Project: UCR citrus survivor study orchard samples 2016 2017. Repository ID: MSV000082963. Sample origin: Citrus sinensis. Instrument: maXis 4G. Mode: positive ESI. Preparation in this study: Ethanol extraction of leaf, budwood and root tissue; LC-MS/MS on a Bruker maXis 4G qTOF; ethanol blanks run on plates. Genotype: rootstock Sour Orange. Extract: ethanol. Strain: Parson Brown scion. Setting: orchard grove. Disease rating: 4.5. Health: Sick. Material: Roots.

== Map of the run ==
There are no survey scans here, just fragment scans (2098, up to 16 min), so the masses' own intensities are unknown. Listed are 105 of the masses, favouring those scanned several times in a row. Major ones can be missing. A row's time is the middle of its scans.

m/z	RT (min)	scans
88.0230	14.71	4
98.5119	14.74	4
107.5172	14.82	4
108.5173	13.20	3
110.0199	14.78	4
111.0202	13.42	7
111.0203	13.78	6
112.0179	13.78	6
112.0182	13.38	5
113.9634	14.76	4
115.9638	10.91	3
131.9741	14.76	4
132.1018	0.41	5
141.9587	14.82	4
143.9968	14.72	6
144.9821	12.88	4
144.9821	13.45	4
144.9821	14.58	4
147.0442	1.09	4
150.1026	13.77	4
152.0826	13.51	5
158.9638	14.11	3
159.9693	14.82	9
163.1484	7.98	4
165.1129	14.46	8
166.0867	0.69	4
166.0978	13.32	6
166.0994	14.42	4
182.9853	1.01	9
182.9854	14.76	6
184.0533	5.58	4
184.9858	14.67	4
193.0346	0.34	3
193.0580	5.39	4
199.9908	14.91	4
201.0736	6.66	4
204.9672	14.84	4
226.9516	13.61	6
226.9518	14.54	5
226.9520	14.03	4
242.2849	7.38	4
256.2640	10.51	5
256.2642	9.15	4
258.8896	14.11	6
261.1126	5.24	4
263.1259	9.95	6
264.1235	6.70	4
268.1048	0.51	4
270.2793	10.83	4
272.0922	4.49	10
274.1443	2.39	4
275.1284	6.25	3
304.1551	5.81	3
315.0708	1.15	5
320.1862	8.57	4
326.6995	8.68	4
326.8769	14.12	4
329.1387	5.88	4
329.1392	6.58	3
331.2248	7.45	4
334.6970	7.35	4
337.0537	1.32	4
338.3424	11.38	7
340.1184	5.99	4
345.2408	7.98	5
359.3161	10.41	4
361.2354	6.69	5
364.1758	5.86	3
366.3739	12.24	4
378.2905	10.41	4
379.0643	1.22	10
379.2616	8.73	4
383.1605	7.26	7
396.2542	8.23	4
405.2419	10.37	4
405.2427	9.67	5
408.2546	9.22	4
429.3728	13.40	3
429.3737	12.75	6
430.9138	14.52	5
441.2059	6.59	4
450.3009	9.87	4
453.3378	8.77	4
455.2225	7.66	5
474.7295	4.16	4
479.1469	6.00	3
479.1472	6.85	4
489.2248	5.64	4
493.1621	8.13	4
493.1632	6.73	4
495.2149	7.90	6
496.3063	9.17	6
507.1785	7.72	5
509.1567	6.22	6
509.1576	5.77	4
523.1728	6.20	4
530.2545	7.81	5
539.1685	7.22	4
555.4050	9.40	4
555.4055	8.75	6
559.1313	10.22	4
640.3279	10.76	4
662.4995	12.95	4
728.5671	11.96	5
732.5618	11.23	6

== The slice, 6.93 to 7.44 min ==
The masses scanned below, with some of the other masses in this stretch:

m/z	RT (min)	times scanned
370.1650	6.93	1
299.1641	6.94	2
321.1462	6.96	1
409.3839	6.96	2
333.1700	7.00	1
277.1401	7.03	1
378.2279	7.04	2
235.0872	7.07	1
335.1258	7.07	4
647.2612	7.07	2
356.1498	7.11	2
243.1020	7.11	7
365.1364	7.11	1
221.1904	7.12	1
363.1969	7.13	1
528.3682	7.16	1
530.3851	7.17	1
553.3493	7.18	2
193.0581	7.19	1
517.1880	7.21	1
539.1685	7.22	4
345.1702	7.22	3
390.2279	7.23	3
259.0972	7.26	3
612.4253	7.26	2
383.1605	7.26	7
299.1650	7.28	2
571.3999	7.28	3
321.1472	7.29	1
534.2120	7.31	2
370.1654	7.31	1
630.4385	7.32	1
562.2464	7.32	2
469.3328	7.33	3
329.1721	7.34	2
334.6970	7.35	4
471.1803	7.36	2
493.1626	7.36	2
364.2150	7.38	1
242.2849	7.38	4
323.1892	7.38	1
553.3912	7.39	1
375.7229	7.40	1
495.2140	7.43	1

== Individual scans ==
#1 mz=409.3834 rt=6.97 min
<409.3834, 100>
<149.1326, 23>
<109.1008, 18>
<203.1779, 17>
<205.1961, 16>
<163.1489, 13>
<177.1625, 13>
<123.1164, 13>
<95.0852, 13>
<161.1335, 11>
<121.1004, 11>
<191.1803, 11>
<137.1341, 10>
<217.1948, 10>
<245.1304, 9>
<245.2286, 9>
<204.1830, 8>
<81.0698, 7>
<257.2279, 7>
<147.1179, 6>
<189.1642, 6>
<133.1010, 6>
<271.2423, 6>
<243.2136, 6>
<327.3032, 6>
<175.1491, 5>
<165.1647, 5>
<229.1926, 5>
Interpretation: Ion formula C30H49+; adduct and structure open. Confidence 1.00.
Assigned peaks:
- 409.3834 = precursor
- 327.3032 = C24H39+ (C6H10 lost)
- 271.2423 = C20H31+ (C10H18 lost)
- 257.2279 = C19H29+ (C11H20 lost)
- 217.1948 = C16H25+ (C14H24 lost)
- 205.1961 = C15H25+
- 203.1779 = C15H23+
- 191.1803 = C14H23+
- 189.1642 = C14H21+
- 177.1625 = C13H21+
- 175.1491 = C13H19+
- 165.1647 = C12H21+
- 163.1489 = C12H19+
- 161.1335 = C12H17+
- 149.1326 = C11H17+
- 147.1179 = C11H15+
- 133.1010 = C10H13+
- 123.1164 = C9H15+
- 121.1004 = C9H13+
- 109.1008 = C8H13+
- 95.0852 = C7H11+
- 81.0698 = C6H9+

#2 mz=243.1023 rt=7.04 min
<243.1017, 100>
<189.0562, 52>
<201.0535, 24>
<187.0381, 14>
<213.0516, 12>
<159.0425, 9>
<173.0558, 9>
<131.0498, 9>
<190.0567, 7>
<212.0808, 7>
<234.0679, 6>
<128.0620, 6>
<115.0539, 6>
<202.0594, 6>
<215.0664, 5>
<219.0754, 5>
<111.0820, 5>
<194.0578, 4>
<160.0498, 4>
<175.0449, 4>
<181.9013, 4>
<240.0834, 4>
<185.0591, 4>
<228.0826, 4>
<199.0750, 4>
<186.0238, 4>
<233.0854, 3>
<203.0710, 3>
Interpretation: Ion formula C15H15O3+; adduct and structure open. This scan alone may not settle the call.

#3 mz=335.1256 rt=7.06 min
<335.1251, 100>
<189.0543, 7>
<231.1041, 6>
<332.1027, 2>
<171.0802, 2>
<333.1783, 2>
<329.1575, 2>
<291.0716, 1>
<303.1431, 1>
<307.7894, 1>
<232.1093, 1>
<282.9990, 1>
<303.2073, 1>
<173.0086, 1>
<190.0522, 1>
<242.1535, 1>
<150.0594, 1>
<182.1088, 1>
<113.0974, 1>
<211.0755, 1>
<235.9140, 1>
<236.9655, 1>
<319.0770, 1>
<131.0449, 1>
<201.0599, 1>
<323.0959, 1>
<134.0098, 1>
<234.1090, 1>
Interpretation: Ion formula C19H20NaO4+; adduct and structure open. Another ion of the same compound would help confirm this.

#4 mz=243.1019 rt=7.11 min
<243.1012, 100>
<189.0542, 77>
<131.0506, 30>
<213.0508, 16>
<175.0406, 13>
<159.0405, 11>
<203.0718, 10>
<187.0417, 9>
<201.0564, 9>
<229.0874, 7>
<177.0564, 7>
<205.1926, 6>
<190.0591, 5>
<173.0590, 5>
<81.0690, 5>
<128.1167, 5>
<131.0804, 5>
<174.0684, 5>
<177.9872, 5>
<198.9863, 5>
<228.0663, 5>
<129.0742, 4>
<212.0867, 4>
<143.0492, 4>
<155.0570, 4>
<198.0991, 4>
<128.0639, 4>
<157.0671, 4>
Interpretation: Ion formula C15H15O3+; adduct and structure open. This scan alone may not settle the call.

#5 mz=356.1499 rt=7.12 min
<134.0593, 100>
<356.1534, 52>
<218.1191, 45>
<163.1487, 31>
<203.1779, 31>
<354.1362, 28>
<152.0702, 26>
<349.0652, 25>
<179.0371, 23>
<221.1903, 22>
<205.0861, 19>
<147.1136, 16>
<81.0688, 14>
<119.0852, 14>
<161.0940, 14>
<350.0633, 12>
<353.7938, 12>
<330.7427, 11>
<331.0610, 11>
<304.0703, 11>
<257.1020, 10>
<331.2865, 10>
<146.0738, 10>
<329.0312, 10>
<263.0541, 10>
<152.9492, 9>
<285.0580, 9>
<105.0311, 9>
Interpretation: Low-mass fragments fit 163.1487 C12H19+, 119.0852 C9H11+.

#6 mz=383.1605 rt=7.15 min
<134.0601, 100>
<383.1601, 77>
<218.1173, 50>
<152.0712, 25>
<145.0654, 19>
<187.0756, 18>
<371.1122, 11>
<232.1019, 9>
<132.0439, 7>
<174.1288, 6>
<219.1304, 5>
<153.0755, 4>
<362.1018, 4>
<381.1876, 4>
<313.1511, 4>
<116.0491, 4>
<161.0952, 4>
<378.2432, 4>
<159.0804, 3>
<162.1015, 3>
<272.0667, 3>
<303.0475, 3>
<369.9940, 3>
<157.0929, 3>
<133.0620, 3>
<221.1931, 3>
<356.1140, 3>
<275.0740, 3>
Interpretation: Likely formula C21H22N2O5 ([M+H]+, ion C21H23N2O5+). Confidence 0.89.
Assigned peaks:
- 383.1601 = precursor
- 218.1173 = C13H16NO2+ (C8H7NO3 lost)
- 187.0756 = C12H11O2+ (C9H12N2O3 lost)
- 174.1288 = C12H16N+
- 152.0712 = C8H10NO2+
- 145.0654 = C10H9O+
- 134.0601 = C8H8NO+
- 132.0439 = C8H6NO+

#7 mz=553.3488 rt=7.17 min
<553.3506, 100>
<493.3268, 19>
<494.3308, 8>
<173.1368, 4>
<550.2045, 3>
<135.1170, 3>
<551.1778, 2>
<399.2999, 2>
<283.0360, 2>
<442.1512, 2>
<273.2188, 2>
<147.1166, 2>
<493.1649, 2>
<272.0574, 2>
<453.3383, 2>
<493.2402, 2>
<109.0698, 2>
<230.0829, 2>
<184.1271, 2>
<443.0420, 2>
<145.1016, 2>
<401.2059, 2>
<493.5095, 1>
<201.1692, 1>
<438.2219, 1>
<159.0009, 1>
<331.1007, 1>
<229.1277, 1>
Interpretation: Ion formula probably C32H50NaO6+. Confidence 0.73.
Assigned peaks:
- 553.3506 = precursor
- 493.3268 = C30H46NaO4+ (C2H4O2 lost)
- 453.3383 = C30H45O3+ (C2H5NaO3 lost)
- 147.1166 = C11H15+
- 145.1016 = C11H13+
- 135.1170 = C10H15+

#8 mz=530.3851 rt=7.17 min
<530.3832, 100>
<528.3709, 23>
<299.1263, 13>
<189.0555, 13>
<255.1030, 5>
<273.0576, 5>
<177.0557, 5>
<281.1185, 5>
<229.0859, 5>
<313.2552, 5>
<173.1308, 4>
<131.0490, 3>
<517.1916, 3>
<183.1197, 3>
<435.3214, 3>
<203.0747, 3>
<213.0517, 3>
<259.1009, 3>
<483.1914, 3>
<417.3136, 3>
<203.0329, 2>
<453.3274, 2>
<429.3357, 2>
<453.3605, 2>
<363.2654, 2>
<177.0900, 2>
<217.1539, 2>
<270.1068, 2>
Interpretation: Ion formula probably C32H52NO5+. This scan alone may not settle the call.

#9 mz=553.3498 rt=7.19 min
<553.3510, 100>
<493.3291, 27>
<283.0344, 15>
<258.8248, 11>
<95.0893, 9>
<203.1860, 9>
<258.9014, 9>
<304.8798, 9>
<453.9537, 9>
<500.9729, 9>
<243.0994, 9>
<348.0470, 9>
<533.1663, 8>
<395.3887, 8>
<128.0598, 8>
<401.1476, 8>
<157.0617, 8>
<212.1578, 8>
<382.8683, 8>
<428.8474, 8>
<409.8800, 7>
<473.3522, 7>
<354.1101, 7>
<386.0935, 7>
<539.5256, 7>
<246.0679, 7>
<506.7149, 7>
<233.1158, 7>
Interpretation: Ion formula probably C32H50NaO6+. This scan alone may not settle the call.

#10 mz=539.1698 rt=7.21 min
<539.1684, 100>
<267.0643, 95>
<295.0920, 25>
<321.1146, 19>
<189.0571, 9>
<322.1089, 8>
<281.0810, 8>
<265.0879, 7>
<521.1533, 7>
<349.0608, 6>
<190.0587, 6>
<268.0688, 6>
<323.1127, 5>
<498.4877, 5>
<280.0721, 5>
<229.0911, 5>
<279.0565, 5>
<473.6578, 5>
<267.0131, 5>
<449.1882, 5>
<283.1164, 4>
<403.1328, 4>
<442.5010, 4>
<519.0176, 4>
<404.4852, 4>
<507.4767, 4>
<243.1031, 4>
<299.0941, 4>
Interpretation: Likely formula C30H28O8 ([M+Na]+, ion C30H28NaO8+). This scan alone may not settle the call. Confidence 0.90.
Assigned peaks:
- 539.1684 = precursor
- 521.1533 = C30H26NaO7+ (H2O lost)
- 323.1127 = C16H19O7+
- 295.0920 = C16H16NaO4+
- 281.0810 = C17H13O4+
- 243.1031 = C15H15O3+
- 229.0911 = C7H17O8+

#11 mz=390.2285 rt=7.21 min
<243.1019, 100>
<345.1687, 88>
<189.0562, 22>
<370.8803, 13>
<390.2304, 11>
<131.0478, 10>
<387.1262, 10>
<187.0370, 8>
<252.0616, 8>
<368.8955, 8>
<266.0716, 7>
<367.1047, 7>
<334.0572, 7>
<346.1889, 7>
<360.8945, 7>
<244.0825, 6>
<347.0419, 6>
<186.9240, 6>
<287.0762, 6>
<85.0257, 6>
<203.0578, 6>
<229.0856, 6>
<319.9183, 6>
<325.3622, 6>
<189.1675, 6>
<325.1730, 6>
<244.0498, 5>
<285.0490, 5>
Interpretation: Ion formula probably C22H32NO5+. Confidence 0.57.
Assigned peaks:
- 390.2304 = precursor
- 345.1687 = C20H25O5+ (C2H7N lost)
- 243.1019 = C15H15O3+ (C7H17NO2 lost)
- 229.0856 = C14H13O3+ (C8H19NO2 lost)
- 131.0478 = C9H7O+

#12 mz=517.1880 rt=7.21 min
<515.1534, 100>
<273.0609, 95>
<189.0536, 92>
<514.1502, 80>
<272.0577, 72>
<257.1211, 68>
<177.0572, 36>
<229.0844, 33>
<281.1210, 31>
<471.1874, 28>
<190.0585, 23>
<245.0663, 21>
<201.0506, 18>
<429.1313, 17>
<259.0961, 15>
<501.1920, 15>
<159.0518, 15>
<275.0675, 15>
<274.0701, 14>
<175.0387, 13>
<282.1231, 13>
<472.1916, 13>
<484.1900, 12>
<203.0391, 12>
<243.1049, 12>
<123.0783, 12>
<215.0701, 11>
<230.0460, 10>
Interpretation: Appears at about the same time as scan 10, and together they fit one molecule, C30H28O8, as [M+Na]+ there and [M+H]+ here. The ion is then C30H29O8+.

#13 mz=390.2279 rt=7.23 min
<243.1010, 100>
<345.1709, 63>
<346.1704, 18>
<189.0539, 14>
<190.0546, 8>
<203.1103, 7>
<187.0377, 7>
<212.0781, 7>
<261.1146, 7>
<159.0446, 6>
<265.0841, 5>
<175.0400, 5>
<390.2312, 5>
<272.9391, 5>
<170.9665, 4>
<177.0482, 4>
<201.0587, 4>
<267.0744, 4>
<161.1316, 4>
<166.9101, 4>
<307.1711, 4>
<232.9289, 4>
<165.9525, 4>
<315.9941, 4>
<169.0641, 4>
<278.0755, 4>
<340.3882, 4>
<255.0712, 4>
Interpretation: Ion formula probably C22H32NO5+. Confidence 0.57.
Assigned peaks:
- 390.2312 = precursor
- 345.1709 = C20H25O5+ (C2H7N lost)
- 307.1711 = C21H23O2+
- 243.1010 = C15H15O3+ (C7H17NO2 lost)
- 189.0539 = C11H9O3+
- 187.0377 = C11H7O3+
- 175.0400 = C10H7O3+
- 161.1316 = C12H17+
- 159.0446 = C10H7O2+

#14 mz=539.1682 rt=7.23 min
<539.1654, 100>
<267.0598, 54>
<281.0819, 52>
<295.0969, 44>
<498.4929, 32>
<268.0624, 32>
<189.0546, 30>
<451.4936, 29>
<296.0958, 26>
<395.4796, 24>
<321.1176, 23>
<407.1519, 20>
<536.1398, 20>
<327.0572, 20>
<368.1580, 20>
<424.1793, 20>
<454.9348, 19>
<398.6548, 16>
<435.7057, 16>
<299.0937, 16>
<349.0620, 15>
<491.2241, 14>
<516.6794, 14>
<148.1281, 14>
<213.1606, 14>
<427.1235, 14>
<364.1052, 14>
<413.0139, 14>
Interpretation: Ion formula C30H28NaO8+; adduct and structure open. This scan alone may not settle the call. Some main peaks are unassigned, so the spectrum may be mixed.

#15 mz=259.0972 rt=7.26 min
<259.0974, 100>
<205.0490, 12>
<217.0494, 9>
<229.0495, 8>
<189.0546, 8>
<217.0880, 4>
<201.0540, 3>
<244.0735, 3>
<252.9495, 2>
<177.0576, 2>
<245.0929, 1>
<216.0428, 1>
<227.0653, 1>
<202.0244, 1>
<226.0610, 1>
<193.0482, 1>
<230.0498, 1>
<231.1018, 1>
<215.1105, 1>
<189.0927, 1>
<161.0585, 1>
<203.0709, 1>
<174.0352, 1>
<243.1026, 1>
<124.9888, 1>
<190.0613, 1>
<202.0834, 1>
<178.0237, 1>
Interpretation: Likely formula C15H14O4 ([M+H]+, ion C15H15O4+). Confidence 0.73.
Assigned peaks:
- 259.0974 = precursor
- 231.1018 = C14H15O3+ (CO lost)
- 229.0495 = C13H9O4+ (C2H6 lost)
- 217.0494 = C12H9O4+ (C3H6 lost)
- 205.0490 = C11H9O4+ (C4H6 lost)
- 203.0709 = C12H11O3+ (C3H4O lost)
- 201.0540 = C12H9O3+ (C3H6O lost)
- 193.0482 = C10H9O4+ (C5H6 lost)
- 189.0546 = C11H9O3+ (C4H6O lost)
- 161.0585 = C10H9O2+ (C5H6O2 lost)

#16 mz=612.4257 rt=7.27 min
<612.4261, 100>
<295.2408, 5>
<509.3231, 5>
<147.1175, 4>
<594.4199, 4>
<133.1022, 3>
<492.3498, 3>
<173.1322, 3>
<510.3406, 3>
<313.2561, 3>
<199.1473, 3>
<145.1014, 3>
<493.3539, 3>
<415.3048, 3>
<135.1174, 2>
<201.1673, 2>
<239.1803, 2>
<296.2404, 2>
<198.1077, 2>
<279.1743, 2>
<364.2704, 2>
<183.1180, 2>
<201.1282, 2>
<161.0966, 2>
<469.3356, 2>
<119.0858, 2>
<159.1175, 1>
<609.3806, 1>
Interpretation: Ion formula probably C37H58NO6+. Confidence 0.57.
Assigned peaks:
- 612.4261 = precursor
- 509.3231 = C32H45O5+ (C5H13NO lost)
- 493.3539 = C29H49O6+ (C8H9N lost)
- 492.3498 = C32H46NO3+ (C5H12O3 lost)
- 415.3048 = C23H43O6+ (C14H15N lost)
- 364.2704 = C18H38NO6+
- 295.2408 = C22H31+
- 279.1743 = C20H23O+
- 239.1803 = C18H23+
- 201.1282 = C14H17O+
- 199.1473 = C15H19+
- 183.1180 = C14H15+
- 173.1322 = C13H17+
- 161.0966 = C11H13O+
- 159.1175 = C12H15+
- 147.1175 = C11H15+
- 145.1014 = C11H13+
- 135.1174 = C10H15+
- 133.1022 = C10H13+
- 119.0858 = C9H11+

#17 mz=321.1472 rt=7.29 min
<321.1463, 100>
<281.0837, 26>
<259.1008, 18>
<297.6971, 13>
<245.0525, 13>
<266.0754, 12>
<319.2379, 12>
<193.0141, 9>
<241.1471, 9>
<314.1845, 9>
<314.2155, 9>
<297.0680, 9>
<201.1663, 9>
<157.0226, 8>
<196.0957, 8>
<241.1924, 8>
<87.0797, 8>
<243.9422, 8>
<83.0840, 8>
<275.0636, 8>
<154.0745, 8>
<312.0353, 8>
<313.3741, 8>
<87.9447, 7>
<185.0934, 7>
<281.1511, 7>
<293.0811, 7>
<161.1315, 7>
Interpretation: Ion formula probably C19H22NaO3+. Another ion of the same compound would help confirm this.

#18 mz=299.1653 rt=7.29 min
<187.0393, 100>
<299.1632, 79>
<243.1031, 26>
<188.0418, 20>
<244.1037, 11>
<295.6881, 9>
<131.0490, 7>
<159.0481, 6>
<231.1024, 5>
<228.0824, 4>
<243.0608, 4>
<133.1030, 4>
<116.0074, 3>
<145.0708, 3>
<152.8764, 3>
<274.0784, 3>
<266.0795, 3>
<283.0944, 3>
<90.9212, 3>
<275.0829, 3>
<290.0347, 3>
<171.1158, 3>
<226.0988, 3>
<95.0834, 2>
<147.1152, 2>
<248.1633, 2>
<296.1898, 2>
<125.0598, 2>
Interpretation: Likely formula C19H22O3 ([M+H]+, ion C19H23O3+). This scan alone may not settle the call. Confidence 0.77.
Assigned peaks:
- 299.1632 = precursor
- 243.1031 = C15H15O3+ (C4H8 lost)
- 231.1024 = C14H15O3+ (C5H8 lost)
- 187.0393 = C11H7O3+ (C8H16 lost)
- 131.0490 = C9H7O+ (C10H16O2 lost)
Candidates for C19H22O3 [M+H]+, with the chance of each:
- 7-hydroxy-6,8-bis(3-methylbut-2-enyl)chromen-2-one, CC(C)=CCc1cc2ccc(=O)oc2c(CC=C(C)C)c1O: 0.15
- Balsamiferone, CC(C)=CCc1cc2cc(CC=C(C)C)c(=O)oc2cc1O: 0.05
- not listed: 0.80

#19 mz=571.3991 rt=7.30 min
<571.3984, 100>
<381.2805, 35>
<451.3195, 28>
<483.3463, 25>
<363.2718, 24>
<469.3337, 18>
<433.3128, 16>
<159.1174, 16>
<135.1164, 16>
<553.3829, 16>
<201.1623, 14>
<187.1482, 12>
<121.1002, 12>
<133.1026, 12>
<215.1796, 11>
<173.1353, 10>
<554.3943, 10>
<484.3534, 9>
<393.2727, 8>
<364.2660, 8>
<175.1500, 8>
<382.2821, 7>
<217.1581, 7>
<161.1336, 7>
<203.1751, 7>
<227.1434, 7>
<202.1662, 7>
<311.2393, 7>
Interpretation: Ion formula C35H55O6+; adduct and structure open. Confidence 0.99.
Assigned peaks:
- 571.3984 = precursor
- 553.3829 = C35H53O5+ (H2O lost)
- 483.3463 = C31H47O4+ (C4H8O2 lost)
- 469.3337 = C30H45O4+ (C5H10O2 lost)
- 451.3195 = C30H43O3+ (C5H12O3 lost)
- 381.2805 = C26H37O2+ (C9H18O4 lost)
- 363.2718 = C19H39O6+
- 311.2393 = C22H31O+
- 227.1434 = C16H19O+
- 217.1581 = C15H21O+
- 215.1796 = C16H23+
- 201.1623 = C15H21+
- 187.1482 = C14H19+
- 161.1336 = C12H17+
- 159.1174 = C12H15+
- 135.1164 = C10H15+
- 121.1002 = C9H13+

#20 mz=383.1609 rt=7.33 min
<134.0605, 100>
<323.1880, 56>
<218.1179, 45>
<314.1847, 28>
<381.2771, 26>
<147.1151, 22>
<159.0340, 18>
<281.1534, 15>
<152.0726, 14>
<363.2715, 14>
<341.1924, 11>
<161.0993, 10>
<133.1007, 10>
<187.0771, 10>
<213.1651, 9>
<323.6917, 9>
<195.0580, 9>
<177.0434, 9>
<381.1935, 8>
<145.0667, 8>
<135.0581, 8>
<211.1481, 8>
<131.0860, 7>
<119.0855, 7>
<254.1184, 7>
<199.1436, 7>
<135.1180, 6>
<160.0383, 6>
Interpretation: Ion formula probably C21H23N2O5+. This scan alone may not settle the call.

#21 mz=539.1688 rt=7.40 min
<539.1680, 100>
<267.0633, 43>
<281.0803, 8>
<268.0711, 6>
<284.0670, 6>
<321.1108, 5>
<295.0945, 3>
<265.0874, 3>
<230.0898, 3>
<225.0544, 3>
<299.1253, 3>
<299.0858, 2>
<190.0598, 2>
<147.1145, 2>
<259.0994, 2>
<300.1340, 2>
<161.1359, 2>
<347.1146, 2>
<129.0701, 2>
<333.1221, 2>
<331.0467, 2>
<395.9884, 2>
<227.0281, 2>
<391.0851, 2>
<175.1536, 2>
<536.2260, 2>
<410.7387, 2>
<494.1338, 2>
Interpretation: Likely formula C30H28O8 ([M+Na]+, ion C30H28NaO8+). This scan alone may not settle the call. Confidence 0.90.
Assigned peaks:
- 539.1680 = precursor
- 347.1146 = C18H19O7+ (C12H9NaO lost)
- 333.1221 = C23H18NaO+
- 331.0467 = C16H11O8+
- 225.0544 = C14H9O3+
- 129.0701 = C10H9+

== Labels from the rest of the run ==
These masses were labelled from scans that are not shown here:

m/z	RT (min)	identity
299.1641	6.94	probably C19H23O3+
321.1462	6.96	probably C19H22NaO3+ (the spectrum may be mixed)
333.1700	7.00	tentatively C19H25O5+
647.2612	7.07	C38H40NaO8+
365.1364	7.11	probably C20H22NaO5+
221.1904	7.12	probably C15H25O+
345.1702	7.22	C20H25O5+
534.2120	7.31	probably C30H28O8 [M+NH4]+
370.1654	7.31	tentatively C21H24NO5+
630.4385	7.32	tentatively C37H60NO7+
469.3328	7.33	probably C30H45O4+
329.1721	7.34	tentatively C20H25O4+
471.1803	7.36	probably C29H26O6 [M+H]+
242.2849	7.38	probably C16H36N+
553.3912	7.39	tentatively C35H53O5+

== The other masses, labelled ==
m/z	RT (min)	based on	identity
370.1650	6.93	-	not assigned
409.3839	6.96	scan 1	C30H49+
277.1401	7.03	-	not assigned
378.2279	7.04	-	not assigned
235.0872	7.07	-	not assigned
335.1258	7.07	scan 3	probably C19H20NaO4+
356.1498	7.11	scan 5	not assigned
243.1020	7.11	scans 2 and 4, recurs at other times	probably C15H15O3+ (perhaps background, or a peak's tail)
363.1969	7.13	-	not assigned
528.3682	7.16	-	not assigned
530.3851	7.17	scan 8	tentatively C32H52NO5+
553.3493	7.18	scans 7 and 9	tentatively C32H50NaO6+
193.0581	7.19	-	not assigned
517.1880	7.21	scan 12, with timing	probably [M+H]+ of the molecule that gives 539.1685 (C30H28O8)
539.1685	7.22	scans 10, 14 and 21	probably C30H28O8 [M+Na]+
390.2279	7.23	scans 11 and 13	tentatively C22H32NO5+
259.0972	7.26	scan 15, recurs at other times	probably C15H14O4 [M+H]+ (perhaps background, or a peak's tail)
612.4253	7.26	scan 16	tentatively C37H58NO6+
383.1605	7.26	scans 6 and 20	probably C21H22N2O5 [M+H]+
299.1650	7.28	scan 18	probably C19H22O3 [M+H]+
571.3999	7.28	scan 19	C35H55O6+
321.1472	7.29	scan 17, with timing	probably [M+Na]+ of the molecule that gives 299.1650 (C19H22O3)
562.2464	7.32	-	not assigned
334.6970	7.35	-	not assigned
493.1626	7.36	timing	probably [M+Na]+ of the molecule that gives 471.1803 (C29H26O6)
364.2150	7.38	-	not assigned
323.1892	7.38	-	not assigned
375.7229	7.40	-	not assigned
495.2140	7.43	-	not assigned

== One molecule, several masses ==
- At 7.22 min, 2 masses probably come from one molecule, C30H28O8: 539.1685 [M+Na]+ and 517.1880 [M+H]+.
- At 7.28 min, 2 masses probably come from one molecule, C19H22O3: 299.1650 [M+H]+ and 321.1472 [M+Na]+.
- At 7.36 min, 2 masses probably come from one molecule, C29H26O6: 471.1803 [M+H]+ and 493.1626 [M+Na]+.